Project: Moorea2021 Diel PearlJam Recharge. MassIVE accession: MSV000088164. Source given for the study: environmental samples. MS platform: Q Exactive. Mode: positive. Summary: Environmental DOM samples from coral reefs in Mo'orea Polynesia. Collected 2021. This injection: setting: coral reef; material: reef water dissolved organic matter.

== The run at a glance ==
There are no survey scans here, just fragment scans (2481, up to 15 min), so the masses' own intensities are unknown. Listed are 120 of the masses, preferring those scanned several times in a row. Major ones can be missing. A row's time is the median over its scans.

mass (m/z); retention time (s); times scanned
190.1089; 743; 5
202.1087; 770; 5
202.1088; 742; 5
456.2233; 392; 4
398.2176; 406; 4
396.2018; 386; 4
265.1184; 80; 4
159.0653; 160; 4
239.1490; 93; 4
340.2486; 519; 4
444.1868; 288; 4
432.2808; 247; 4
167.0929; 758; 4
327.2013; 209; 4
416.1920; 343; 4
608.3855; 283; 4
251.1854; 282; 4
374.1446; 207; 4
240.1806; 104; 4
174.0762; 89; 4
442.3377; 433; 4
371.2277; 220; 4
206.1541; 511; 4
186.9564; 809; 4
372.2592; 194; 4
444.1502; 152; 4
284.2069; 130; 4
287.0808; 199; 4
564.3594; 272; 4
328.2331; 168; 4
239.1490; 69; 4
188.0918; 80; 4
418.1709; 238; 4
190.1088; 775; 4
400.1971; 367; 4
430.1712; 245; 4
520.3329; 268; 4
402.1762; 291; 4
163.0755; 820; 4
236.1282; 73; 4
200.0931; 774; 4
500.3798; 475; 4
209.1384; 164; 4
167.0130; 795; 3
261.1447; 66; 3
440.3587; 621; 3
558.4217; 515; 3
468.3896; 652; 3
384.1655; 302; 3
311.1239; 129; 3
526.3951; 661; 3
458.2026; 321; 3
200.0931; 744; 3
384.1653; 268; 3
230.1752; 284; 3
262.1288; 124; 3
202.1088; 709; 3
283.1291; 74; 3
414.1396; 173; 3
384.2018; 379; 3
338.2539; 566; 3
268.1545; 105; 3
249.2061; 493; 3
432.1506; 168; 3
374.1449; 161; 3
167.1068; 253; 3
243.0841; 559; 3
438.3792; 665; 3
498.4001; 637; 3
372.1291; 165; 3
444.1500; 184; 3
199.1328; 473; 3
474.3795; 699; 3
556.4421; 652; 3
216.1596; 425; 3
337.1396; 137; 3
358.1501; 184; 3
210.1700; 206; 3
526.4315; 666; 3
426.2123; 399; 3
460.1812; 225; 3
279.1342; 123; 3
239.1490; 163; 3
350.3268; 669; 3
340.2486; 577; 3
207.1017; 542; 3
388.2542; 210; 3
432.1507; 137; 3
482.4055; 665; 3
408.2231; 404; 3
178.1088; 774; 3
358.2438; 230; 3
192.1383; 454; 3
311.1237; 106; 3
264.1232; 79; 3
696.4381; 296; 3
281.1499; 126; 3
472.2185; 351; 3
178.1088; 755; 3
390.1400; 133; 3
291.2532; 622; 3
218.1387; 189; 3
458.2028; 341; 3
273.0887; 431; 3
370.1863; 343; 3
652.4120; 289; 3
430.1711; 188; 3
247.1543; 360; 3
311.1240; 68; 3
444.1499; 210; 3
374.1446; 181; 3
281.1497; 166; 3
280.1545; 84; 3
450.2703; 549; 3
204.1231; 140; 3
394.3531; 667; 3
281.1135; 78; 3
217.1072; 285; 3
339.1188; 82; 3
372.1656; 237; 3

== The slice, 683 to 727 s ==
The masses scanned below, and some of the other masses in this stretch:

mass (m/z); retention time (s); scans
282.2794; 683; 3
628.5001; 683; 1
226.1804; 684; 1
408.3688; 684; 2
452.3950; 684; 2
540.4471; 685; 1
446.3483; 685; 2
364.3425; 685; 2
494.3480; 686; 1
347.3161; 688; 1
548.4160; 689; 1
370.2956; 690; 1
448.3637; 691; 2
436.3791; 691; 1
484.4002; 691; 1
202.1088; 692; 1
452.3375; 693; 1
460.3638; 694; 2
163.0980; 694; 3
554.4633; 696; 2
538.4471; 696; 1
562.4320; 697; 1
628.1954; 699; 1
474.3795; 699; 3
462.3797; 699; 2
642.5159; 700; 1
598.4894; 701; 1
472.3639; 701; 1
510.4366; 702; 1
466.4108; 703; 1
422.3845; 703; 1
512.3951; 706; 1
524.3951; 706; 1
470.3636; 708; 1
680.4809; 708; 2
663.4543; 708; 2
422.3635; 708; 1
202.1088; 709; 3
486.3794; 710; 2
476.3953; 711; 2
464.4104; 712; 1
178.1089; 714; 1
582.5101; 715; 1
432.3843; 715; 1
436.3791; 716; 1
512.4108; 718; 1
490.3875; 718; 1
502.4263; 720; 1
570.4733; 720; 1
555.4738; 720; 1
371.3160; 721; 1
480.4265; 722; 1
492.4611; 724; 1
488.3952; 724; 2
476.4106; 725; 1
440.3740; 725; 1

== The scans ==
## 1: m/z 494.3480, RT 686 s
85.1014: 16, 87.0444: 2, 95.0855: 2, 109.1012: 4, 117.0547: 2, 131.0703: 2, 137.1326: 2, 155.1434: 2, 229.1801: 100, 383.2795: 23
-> Level 4: C28H48NO6+.
Fragment ions: m/z 85.1014 C6H13+ | m/z 229.1801 C13H25O3+ | m/z 383.2795 C22H39O5+

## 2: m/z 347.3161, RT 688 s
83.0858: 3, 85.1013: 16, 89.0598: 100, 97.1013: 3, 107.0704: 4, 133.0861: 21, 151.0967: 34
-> Composition C20H43O4+; not identified further. Likely class: Organooxygen compounds.
Fragment ions: m/z 85.1013 C6H13+ | m/z 107.0704 C4H11O3+ | m/z 151.0967 C6H15O4+

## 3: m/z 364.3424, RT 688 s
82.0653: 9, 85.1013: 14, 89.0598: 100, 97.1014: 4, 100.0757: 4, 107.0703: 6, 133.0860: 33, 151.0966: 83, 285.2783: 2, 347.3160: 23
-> Tentatively 2-[2-(2-tetradecoxyethoxy)ethoxy]ethanol, CCCCCCCCCCCCCCOCCOCCOCCO or a related isomer (C20H42O4, [M+NH4]+). Likely class: Organooxygen compounds.
Fragment ions: m/z 85.1013 C6H13+ | m/z 107.0703 C4H11O3+ | m/z 151.0966 C6H15O4+ | m/z 347.3160 C20H43O4+ (NH3 lost)

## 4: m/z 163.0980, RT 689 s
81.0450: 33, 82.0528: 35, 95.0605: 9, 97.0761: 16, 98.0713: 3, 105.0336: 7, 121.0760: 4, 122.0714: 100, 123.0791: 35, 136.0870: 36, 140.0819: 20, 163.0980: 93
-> Composition C8H11N4+; not identified further.
Fragment ions: m/z 81.0450 C4H5N2+ (C4H6N2 lost) | m/z 95.0605 C5H7N2+ (C3H4N2 lost) | m/z 97.0761 C5H9N2+ (C3H2N2 lost) | m/z 122.0714 C6H8N3+ (C2H3N lost) | m/z 123.0791 C6H9N3+• | m/z 136.0870 C7H10N3+ (HCN lost) | m/z 163.0980 precursor

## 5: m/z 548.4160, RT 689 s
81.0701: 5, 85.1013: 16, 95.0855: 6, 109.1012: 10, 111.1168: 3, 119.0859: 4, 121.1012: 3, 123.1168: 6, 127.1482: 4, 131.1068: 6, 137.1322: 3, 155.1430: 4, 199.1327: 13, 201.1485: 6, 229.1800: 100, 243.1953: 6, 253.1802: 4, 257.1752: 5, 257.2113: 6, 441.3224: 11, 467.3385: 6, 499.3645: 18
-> Ion C29H58NO8+, likely [M+NH4]+ of C29H54O8; structure open.
Fragment ions: m/z 81.0701 C6H9+ | m/z 85.1013 C6H13+ | m/z 95.0855 C7H11+ | m/z 109.1012 C8H13+ | m/z 123.1168 C9H15+ | m/z 131.1068 C7H15O2+ | m/z 199.1327 C11H19O3+ | m/z 201.1485 C11H21O3+ | m/z 229.1800 C13H25O3+ | m/z 243.1953 C14H27O3+ | m/z 257.1752 C14H25O4+ | m/z 257.2113 C15H29O3+ | m/z 467.3385 C27H47O6+ | m/z 499.3645 C28H51O7+

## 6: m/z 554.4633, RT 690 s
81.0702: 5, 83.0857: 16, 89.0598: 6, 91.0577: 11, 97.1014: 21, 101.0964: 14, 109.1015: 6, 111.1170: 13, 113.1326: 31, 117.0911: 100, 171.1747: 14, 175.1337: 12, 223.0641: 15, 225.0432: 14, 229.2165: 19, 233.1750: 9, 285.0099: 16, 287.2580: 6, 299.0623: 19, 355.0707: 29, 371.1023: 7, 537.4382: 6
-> Ion C29H64NO8+, likely [M+NH4]+ of C29H60O8; structure open. Likely class: Organooxygen compounds.
Chance of each structure for C29H60O8 [M+NH4]+: CCCCCCCCOCC(C)OCC(C)OCC(C)OCC(C)OCC(C)OCC(C)OCC(C)O (in silico) 0.14 | other 0.86
Fragment ions: m/z 81.0702 C6H9+ | m/z 83.0857 C6H11+ | m/z 97.1014 C7H13+ | m/z 101.0964 C6H13O+ | m/z 109.1015 C8H13+ | m/z 111.1170 C8H15+ | m/z 113.1326 C8H17+ | m/z 117.0911 C6H13O2+ | m/z 171.1747 C11H23O+ | m/z 175.1337 C9H19O3+ | m/z 229.2165 C14H29O2+ | m/z 233.1750 C12H25O4+ | m/z 287.2580 C17H35O3+ | m/z 537.4382 C29H61O8+ (NH3 lost)

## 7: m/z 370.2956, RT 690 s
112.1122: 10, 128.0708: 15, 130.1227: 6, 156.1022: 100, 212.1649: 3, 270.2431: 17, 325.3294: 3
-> Composition C21H40NO4+; not identified further.
Fragment ions: m/z 112.1122 C7H14N+ | m/z 128.0708 C6H10NO2+ | m/z 130.1227 C7H16NO+ | m/z 156.1022 C8H14NO2+ | m/z 270.2431 C16H32NO2+

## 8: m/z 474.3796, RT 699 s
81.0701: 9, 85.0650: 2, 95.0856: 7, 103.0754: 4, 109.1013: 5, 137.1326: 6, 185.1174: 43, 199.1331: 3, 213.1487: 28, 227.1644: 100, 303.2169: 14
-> Ion formula probably C26H52NO6+.
Fragment ions: m/z 81.0701 C6H9+ | m/z 95.0856 C7H11+ | m/z 109.1013 C8H13+ | m/z 137.1326 C10H17+ | m/z 185.1174 C10H17O3+ | m/z 213.1487 C12H21O3+ | m/z 227.1644 C13H23O3+ | m/z 303.2169 C16H31O5+

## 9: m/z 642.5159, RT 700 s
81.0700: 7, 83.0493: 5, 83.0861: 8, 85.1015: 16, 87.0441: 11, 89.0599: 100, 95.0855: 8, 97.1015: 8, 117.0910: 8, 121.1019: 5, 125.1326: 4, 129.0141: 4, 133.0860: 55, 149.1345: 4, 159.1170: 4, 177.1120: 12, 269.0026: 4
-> Ion C33H72NO10+, likely [M+NH4]+ of C33H68O10; structure open. Likely class: Organooxygen compounds.
Chance of each structure for C33H68O10 [M+NH4]+: CCCCCCCCCCCCCCCOCCOCCOCCOCCOCCOCCOCCOCCOCCO 0.51 | other 0.49
Fragment ions: m/z 81.0700 C6H9+ | m/z 83.0493 C5H7O+ | m/z 83.0861 C6H11+ | m/z 85.1015 C6H13+ | m/z 87.0441 C4H7O2+ | m/z 89.0599 C4H9O2+ | m/z 95.0855 C7H11+ | m/z 97.1015 C7H13+ | m/z 117.0910 C6H13O2+ | m/z 121.1019 C9H13+ | m/z 125.1326 C9H17+ | m/z 133.0860 C6H13O3+ | m/z 159.1170 C12H15+ | m/z 177.1120 C8H17O4+

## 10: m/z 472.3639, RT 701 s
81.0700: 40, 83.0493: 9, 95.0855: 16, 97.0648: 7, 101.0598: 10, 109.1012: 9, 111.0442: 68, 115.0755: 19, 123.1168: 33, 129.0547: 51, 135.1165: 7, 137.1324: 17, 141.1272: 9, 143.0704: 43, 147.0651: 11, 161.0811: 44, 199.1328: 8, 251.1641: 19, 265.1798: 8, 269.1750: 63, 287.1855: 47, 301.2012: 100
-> Ion formula probably C26H50NO6+.
Fragment ions: m/z 81.0700 C6H9+ | m/z 83.0493 C5H7O+ | m/z 95.0855 C7H11+ | m/z 97.0648 C6H9O+ | m/z 101.0598 C5H9O2+ | m/z 109.1012 C8H13+ | m/z 111.0442 C6H7O2+ | m/z 115.0755 C6H11O2+ | m/z 123.1168 C9H15+ | m/z 129.0547 C6H9O3+ | m/z 135.1165 C10H15+ | m/z 137.1324 C10H17+ | m/z 141.1272 C9H17O+ | m/z 143.0704 C7H11O3+ | m/z 147.0651 C6H11O4+ | m/z 161.0811 C7H13O4+ | m/z 199.1328 C11H19O3+ | m/z 251.1641 C15H23O3+ | m/z 269.1750 C15H25O4+ | m/z 287.1855 C15H27O5+ | m/z 301.2012 C16H29O5+

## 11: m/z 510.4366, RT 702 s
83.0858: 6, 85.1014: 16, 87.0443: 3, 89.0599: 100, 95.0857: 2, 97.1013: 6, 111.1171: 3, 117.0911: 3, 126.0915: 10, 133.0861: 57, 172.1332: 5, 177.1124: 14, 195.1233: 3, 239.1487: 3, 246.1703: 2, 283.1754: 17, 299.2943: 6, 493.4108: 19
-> Ion C27H60NO7+, likely [M+NH4]+ of C27H56O7; structure open. Likely class: Organooxygen compounds.
Chance of each structure for C27H56O7 [M+NH4]+: CCCCCCCCCCCCCCCOCCOCCOCCOCCOCCOCCO 0.50 | other 0.50
Fragment ions: m/z 83.0858 C6H11+ | m/z 85.1014 C6H13+ | m/z 97.1013 C7H13+ | m/z 172.1332 C9H18NO2+ | m/z 283.1754 C12H27O7+ | m/z 493.4108 C27H57O7+ (NH3 lost)

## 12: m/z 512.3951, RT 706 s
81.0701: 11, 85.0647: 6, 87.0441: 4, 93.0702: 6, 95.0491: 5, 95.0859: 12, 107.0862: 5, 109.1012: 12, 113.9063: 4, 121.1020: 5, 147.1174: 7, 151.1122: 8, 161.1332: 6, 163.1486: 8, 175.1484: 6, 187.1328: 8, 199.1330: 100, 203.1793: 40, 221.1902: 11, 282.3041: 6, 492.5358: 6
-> Ion C29H54NO6+, likely [M+NH4]+ of C29H50O6; structure open.
Fragment ions: m/z 81.0701 C6H9+ | m/z 85.0647 C5H9O+ | m/z 87.0441 C4H7O2+ | m/z 93.0702 C7H9+ | m/z 95.0491 C6H7O+ | m/z 95.0859 C7H11+ | m/z 107.0862 C8H11+ | m/z 109.1012 C8H13+ | m/z 121.1020 C9H13+ | m/z 147.1174 C11H15+ | m/z 151.1122 C10H15O+ | m/z 161.1332 C12H17+ | m/z 163.1486 C12H19+ | m/z 175.1484 C13H19+ | m/z 187.1328 C10H19O3+ | m/z 199.1330 C11H19O3+ | m/z 203.1793 C15H23+ | m/z 221.1902 C15H25O+

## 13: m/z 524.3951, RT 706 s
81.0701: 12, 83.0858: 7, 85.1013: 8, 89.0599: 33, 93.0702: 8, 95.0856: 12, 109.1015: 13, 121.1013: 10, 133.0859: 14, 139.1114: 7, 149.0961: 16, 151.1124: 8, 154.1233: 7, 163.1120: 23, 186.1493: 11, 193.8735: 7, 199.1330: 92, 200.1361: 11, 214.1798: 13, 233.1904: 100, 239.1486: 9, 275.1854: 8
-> Ion formula probably C30H54NO6+.
Fragment ions: m/z 81.0701 C6H9+ | m/z 83.0858 C6H11+ | m/z 85.1013 C6H13+ | m/z 93.0702 C7H9+ | m/z 95.0856 C7H11+ | m/z 109.1015 C8H13+ | m/z 121.1013 C9H13+ | m/z 139.1114 C9H15O+ | m/z 149.0961 C10H13O+ | m/z 151.1124 C10H15O+ | m/z 154.1233 C9H16NO+ | m/z 163.1120 C11H15O+ | m/z 186.1493 C10H20NO2+ | m/z 199.1330 C11H19O3+ | m/z 214.1798 C12H24NO2+ | m/z 233.1904 C16H25O+ | m/z 239.1486 C10H23O6+ | m/z 275.1854 C14H27O5+

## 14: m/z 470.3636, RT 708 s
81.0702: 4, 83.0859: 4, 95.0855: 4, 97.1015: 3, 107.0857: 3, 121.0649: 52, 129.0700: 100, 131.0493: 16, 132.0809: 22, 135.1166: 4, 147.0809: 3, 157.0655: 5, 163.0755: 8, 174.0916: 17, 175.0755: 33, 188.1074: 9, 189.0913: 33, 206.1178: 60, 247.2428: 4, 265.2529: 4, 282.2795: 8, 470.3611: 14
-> Ion formula probably C30H48NO3+.
Fragment ions: m/z 81.0702 C6H9+ | m/z 83.0859 C6H11+ | m/z 121.0649 C8H9O+ | m/z 129.0700 C10H9+ | m/z 131.0493 C9H7O+ | m/z 132.0809 C9H10N+ | m/z 157.0655 C11H9O+ | m/z 163.0755 C10H11O2+ | m/z 174.0916 C11H12NO+ | m/z 175.0755 C11H11O2+ | m/z 188.1074 C12H14NO+ | m/z 189.0913 C12H13O2+ | m/z 206.1178 C12H16NO2+ | m/z 282.2795 C18H36NO+ | m/z 470.3611 precursor

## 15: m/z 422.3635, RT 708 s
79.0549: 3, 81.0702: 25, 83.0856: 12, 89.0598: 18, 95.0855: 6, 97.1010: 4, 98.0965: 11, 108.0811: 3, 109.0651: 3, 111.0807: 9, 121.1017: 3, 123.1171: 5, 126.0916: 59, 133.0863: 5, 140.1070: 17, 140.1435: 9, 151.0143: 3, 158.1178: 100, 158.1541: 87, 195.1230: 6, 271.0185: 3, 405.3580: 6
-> Ion C26H48NO3+, likely [M+H]+ of C26H47NO3; structure open.
Fragment ions: m/z 81.0702 C6H9+ | m/z 83.0856 C6H11+ | m/z 95.0855 C7H11+ | m/z 98.0965 C6H12N+ | m/z 111.0807 C7H11O+ | m/z 123.1171 C9H15+ | m/z 126.0916 C7H12NO+ | m/z 140.1070 C8H14NO+ | m/z 140.1435 C9H18N+ | m/z 158.1178 C8H16NO2+ | m/z 158.1541 C9H20NO+

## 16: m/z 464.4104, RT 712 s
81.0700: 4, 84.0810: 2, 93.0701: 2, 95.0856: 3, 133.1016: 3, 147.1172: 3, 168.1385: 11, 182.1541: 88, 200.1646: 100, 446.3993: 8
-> Composition C29H54NO3+; not identified further.
Fragment ions: m/z 168.1385 C10H18NO+ | m/z 182.1541 C11H20NO+ | m/z 200.1646 C11H22NO2+ | m/z 446.3993 C29H52NO2+ (H2O lost)

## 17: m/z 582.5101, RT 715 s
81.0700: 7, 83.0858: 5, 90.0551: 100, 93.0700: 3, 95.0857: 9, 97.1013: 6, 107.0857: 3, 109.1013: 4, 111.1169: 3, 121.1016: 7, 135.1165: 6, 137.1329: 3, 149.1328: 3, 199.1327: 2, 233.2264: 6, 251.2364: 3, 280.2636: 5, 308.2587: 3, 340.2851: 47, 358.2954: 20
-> Composition C35H68NO5+; not identified further. Likely class: Carboxylic acids and derivatives.
Fragment ions: m/z 81.0700 C6H9+ | m/z 83.0858 C6H11+ | m/z 90.0551 C3H8NO2+ | m/z 95.0857 C7H11+ | m/z 97.1013 C7H13+ | m/z 121.1016 C9H13+ | m/z 135.1165 C10H15+ | m/z 233.2264 C17H29+ | m/z 280.2636 C18H34NO+ | m/z 340.2851 C20H38NO3+ | m/z 358.2954 C20H40NO4+

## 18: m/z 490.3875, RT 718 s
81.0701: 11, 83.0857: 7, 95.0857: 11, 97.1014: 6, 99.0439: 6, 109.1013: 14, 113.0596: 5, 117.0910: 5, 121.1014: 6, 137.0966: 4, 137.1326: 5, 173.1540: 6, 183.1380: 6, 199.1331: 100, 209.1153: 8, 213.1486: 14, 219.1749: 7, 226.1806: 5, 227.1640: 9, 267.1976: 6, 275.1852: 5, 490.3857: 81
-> Ion formula probably C28H53NNaO4+. This ion alone may not settle the call.
Fragment ions: m/z 81.0701 C6H9+ | m/z 83.0857 C6H11+ | m/z 95.0857 C7H11+ | m/z 97.1014 C7H13+ | m/z 99.0439 C5H7O2+ | m/z 109.1013 C8H13+ | m/z 113.0596 C6H9O2+ | m/z 117.0910 C6H13O2+ | m/z 121.1014 C9H13+ | m/z 137.0966 C9H13O+ | m/z 137.1326 C10H17+ | m/z 173.1540 C10H21O2+ | m/z 183.1380 C11H19O2+ | m/z 199.1331 C11H19O3+ | m/z 209.1153 C10H18NaO3+ | m/z 213.1486 C12H21O3+ | m/z 219.1749 C15H23O+ | m/z 226.1806 C13H24NO2+ | m/z 227.1640 C13H23O3+ | m/z 490.3857 precursor

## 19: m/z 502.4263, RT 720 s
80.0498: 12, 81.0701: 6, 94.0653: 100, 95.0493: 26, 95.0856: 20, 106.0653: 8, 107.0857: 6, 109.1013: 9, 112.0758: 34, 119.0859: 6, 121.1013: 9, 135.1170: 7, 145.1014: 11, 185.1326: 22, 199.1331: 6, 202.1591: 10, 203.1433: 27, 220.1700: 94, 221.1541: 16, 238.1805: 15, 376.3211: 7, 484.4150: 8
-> Composition C32H56NO3+; not identified further.
Fragment ions: m/z 80.0498 C5H6N+ | m/z 81.0701 C6H9+ | m/z 94.0653 C6H8N+ | m/z 95.0493 C6H7O+ | m/z 95.0856 C7H11+ | m/z 106.0653 C7H8N+ | m/z 107.0857 C8H11+ | m/z 109.1013 C8H13+ | m/z 112.0758 C6H10NO+ | m/z 119.0859 C9H11+ | m/z 121.1013 C9H13+ | m/z 135.1170 C10H15+ | m/z 145.1014 C11H13+ | m/z 185.1326 C14H17+ | m/z 199.1331 C11H19O3+ | m/z 202.1591 C14H20N+ | m/z 203.1433 C14H19O+ | m/z 220.1700 C14H22NO+ | m/z 221.1541 C14H21O2+ | m/z 238.1805 C14H24NO2+ | m/z 376.3211 C24H42NO2+ | m/z 484.4150 C32H54NO2+ (H2O lost)

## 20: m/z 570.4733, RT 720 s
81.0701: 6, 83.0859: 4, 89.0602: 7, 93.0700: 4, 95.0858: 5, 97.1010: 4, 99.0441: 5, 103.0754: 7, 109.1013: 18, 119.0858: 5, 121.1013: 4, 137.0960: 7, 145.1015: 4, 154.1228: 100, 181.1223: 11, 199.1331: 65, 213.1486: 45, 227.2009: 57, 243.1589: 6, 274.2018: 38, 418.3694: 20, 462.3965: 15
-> Ion C33H64NO6+, likely [M+H]+ of C33H63NO6; structure open.
Fragment ions: m/z 81.0701 C6H9+ | m/z 83.0859 C6H11+ | m/z 93.0700 C7H9+ | m/z 95.0858 C7H11+ | m/z 99.0441 C5H7O2+ | m/z 103.0754 C5H11O2+ | m/z 109.1013 C8H13+ | m/z 119.0858 C9H11+ | m/z 121.1013 C9H13+ | m/z 137.0960 C9H13O+ | m/z 154.1228 C9H16NO+ | m/z 181.1223 C11H17O2+ | m/z 199.1331 C11H19O3+ | m/z 213.1486 C12H21O3+ | m/z 227.2009 C14H27O2+ | m/z 243.1589 C13H23O4+ | m/z 274.2018 C14H28NO4+

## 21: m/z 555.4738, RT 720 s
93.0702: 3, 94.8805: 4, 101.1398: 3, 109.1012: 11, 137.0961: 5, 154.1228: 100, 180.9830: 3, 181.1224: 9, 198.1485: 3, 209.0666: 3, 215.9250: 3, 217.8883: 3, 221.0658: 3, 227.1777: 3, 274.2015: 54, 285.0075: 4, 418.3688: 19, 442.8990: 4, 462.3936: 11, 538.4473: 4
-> Ion C32H63N2O5+, likely [M+NH4]+ of C32H59NO5; structure open.
Chance of each structure for C32H59NO5 [M+NH4]+: CCCCCCCCC=CCCCCCCCC(=O)NCC1(CC(=O)OCCOCCOC)CCCCC1 (in silico) 0.18 | other 0.82
Fragment ions: m/z 109.1012 C8H13+ | m/z 137.0961 C9H13O+ | m/z 154.1228 C9H16NO+ | m/z 181.1224 C11H17O2+ | m/z 274.2015 C14H28NO4+ | m/z 462.3936 C29H52NO3+ | m/z 538.4473 C32H60NO5+ (NH3 lost)

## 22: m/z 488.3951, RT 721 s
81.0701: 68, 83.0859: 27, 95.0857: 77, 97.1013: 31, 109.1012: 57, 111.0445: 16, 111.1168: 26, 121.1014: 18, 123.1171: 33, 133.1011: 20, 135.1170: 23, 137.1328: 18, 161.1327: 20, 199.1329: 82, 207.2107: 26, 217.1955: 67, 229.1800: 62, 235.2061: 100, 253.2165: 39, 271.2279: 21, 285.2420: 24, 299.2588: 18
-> Composition C27H54NO6+; not identified further.
Fragment ions: m/z 81.0701 C6H9+ | m/z 83.0859 C6H11+ | m/z 95.0857 C7H11+ | m/z 97.1013 C7H13+ | m/z 109.1012 C8H13+ | m/z 111.0445 C6H7O2+ | m/z 111.1168 C8H15+ | m/z 121.1014 C9H13+ | m/z 123.1171 C9H15+ | m/z 133.1011 C10H13+ | m/z 135.1170 C10H15+ | m/z 137.1328 C10H17+ | m/z 161.1327 C12H17+ | m/z 199.1329 C11H19O3+ | m/z 207.2107 C15H27+ | m/z 217.1955 C16H25+ | m/z 229.1800 C13H25O3+ | m/z 235.2061 C16H27O+ | m/z 253.2165 C16H29O2+ | m/z 271.2279 C16H31O3+ | m/z 285.2420 C17H33O3+ | m/z 299.2588 C18H35O3+

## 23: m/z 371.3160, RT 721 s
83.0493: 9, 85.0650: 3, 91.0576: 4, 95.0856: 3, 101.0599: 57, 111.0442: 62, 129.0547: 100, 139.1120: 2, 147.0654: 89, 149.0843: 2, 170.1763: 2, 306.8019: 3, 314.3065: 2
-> [M+H]+ of C22H42O4. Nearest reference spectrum Di(2-ethylhexyl) adipate, C(CC)CC(CC)COC(=O)CCCCC(=O)OCC(CC)CCCC; the fit is partial, so an isomer is as likely.
Fragment ions: m/z 83.0493 C5H7O+ | m/z 101.0599 C5H9O2+ | m/z 111.0442 C6H7O2+ | m/z 129.0547 C6H9O3+ | m/z 147.0654 C6H11O4+

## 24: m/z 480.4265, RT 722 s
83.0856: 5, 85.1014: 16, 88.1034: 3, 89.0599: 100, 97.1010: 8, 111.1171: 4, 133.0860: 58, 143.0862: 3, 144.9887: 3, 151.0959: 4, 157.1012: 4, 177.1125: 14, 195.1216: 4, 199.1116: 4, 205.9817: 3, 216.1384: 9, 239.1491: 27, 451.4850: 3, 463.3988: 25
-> Tentatively 2-[2-[2-[2-(2-hexadecoxyethoxy)ethoxy]ethoxy]ethoxy]ethanol, CCCCCCCCCCCCCCCCOCCOCCOCCOCCOCCO or a related isomer (C26H54O6, [M+NH4]+). Likely class: Organooxygen compounds.
Fragment ions: m/z 83.0856 C6H11+ | m/z 85.1014 C6H13+ | m/z 97.1010 C7H13+ | m/z 151.0959 C6H15O4+ | m/z 239.1491 C10H23O6+ | m/z 463.3988 C26H55O6+ (NH3 lost)

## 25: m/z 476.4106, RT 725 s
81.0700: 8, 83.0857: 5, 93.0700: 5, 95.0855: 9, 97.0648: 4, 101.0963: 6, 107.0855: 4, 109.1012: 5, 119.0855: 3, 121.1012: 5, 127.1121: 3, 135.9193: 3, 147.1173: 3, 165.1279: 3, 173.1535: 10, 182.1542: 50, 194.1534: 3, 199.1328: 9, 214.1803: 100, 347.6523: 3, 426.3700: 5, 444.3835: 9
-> Ion C30H54NO3+, likely [M+H]+ of C30H53NO3; structure open.
Fragment ions: m/z 81.0700 C6H9+ | m/z 83.0857 C6H11+ | m/z 93.0700 C7H9+ | m/z 95.0855 C7H11+ | m/z 101.0963 C6H13O+ | m/z 109.1012 C8H13+ | m/z 121.1012 C9H13+ | m/z 173.1535 C10H21O2+ | m/z 182.1542 C11H20NO+ | m/z 199.1328 C11H19O3+ | m/z 214.1803 C12H24NO2+ | m/z 444.3835 C29H50NO2+ (CH4O lost)

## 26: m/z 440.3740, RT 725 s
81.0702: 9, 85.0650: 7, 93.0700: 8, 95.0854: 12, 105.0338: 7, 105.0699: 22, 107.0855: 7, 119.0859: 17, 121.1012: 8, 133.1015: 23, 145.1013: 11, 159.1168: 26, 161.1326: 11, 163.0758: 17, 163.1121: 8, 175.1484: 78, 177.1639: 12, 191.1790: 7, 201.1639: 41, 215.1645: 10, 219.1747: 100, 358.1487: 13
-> Ion formula probably C26H50NO4+.
Fragment ions: m/z 81.0702 C6H9+ | m/z 85.0650 C5H9O+ | m/z 93.0700 C7H9+ | m/z 95.0854 C7H11+ | m/z 105.0338 C7H5O+ | m/z 105.0699 C8H9+ | m/z 107.0855 C8H11+ | m/z 119.0859 C9H11+ | m/z 121.1012 C9H13+ | m/z 133.1015 C10H13+ | m/z 145.1013 C11H13+ | m/z 159.1168 C12H15+ | m/z 161.1326 C12H17+ | m/z 163.0758 C10H11O2+ | m/z 163.1121 C11H15O+ | m/z 175.1484 C13H19+ | m/z 177.1639 C13H21+ | m/z 191.1790 C14H23+ | m/z 201.1639 C15H21+ | m/z 215.1645 C12H23O3+ | m/z 219.1747 C15H23O+

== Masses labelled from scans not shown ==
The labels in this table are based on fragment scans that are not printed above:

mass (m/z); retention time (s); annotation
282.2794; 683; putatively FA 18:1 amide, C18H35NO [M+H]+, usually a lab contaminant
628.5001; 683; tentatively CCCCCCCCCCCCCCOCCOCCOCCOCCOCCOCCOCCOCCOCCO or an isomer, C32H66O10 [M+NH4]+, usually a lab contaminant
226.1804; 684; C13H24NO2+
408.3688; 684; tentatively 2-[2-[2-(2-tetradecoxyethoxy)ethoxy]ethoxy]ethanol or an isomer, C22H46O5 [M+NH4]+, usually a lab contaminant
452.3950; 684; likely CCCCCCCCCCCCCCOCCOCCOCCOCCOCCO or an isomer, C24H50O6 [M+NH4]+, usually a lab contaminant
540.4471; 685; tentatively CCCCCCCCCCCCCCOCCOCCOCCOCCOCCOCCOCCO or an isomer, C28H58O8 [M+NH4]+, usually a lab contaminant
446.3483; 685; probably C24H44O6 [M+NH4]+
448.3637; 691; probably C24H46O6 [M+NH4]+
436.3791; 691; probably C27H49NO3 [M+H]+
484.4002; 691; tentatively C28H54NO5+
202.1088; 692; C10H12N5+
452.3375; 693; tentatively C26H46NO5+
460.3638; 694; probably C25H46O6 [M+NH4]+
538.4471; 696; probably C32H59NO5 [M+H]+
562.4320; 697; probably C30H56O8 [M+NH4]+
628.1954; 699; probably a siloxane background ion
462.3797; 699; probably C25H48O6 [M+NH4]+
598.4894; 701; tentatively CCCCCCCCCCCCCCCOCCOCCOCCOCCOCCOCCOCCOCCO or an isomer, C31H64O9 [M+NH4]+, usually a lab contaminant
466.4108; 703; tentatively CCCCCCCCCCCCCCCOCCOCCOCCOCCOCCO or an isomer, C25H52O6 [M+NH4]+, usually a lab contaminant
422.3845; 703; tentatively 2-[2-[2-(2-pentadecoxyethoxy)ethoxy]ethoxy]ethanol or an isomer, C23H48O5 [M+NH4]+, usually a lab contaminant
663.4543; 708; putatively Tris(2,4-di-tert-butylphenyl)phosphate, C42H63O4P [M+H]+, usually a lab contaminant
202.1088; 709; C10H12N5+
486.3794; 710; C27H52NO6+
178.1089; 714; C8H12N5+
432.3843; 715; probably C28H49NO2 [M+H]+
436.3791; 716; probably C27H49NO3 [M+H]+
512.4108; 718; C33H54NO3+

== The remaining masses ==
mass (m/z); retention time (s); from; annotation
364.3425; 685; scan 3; tentatively 2-[2-(2-tetradecoxyethoxy)ethoxy]ethanol or an isomer, C20H42O4 [M+NH4]+, usually a lab contaminant
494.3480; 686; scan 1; C28H48NO6+
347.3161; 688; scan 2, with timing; probably [M+H]+ of the molecule that gives 364.3425 (tentatively 2-[2-(2-tetradecoxyethoxy)ethoxy]ethanol or an isomer), usually a lab contaminant
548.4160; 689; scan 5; probably C29H54O8 [M+NH4]+
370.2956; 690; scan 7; C21H40NO4+
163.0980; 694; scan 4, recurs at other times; C8H11N4+ (perhaps background, or a peak's tail)
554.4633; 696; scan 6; probably C29H60O8 [M+NH4]+, in a PEG-type series, so probably a contaminant
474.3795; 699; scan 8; tentatively C26H52NO6+
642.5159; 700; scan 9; probably C33H68O10 [M+NH4]+, in a PEG-type series, so probably a contaminant
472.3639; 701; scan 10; tentatively C26H50NO6+
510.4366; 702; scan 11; probably C27H56O7 [M+NH4]+, in a PEG-type series, so probably a contaminant
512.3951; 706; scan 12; probably C29H50O6 [M+NH4]+
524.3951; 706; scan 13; tentatively C30H54NO6+
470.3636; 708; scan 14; tentatively C30H48NO3+
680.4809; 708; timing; probably [M+NH4]+ of the molecule that gives 663.4543 (putatively Tris(2,4-di-tert-butylphenyl)phosphate), usually a lab contaminant
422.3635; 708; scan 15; probably C26H47NO3 [M+H]+
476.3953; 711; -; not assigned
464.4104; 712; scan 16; C29H54NO3+
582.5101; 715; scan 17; C35H68NO5+
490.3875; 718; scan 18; tentatively C28H53NNaO4+
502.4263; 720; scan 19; C32H56NO3+
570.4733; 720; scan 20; probably C33H63NO6 [M+H]+
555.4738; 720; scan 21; probably C32H59NO5 [M+NH4]+
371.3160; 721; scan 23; tentatively Di(2-ethylhexyl) adipate or an isomer, C22H42O4 [M+H]+, usually a lab contaminant
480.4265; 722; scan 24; tentatively 2-[2-[2-[2-(2-hexadecoxyethoxy)ethoxy]ethoxy]ethoxy]ethanol or an isomer, C26H54O6 [M+NH4]+, usually a lab contaminant
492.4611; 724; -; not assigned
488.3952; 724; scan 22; C27H54NO6+
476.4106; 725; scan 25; probably C30H53NO3 [M+H]+
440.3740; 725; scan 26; tentatively C26H50NO4+

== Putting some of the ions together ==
- At 685 s, 2 masses probably come from one molecule, tentatively 2-[2-(2-tetradecoxyethoxy)ethoxy]ethanol or an isomer (C20H42O4), usually a lab contaminant: 364.3425 [M+NH4]+ and 347.3161 [M+H]+.
- At 708 s, 2 masses probably come from one molecule, putatively Tris(2,4-di-tert-butylphenyl)phosphate (C42H63O4P), usually a lab contaminant: 663.4543 [M+H]+ and 680.4809 [M+NH4]+.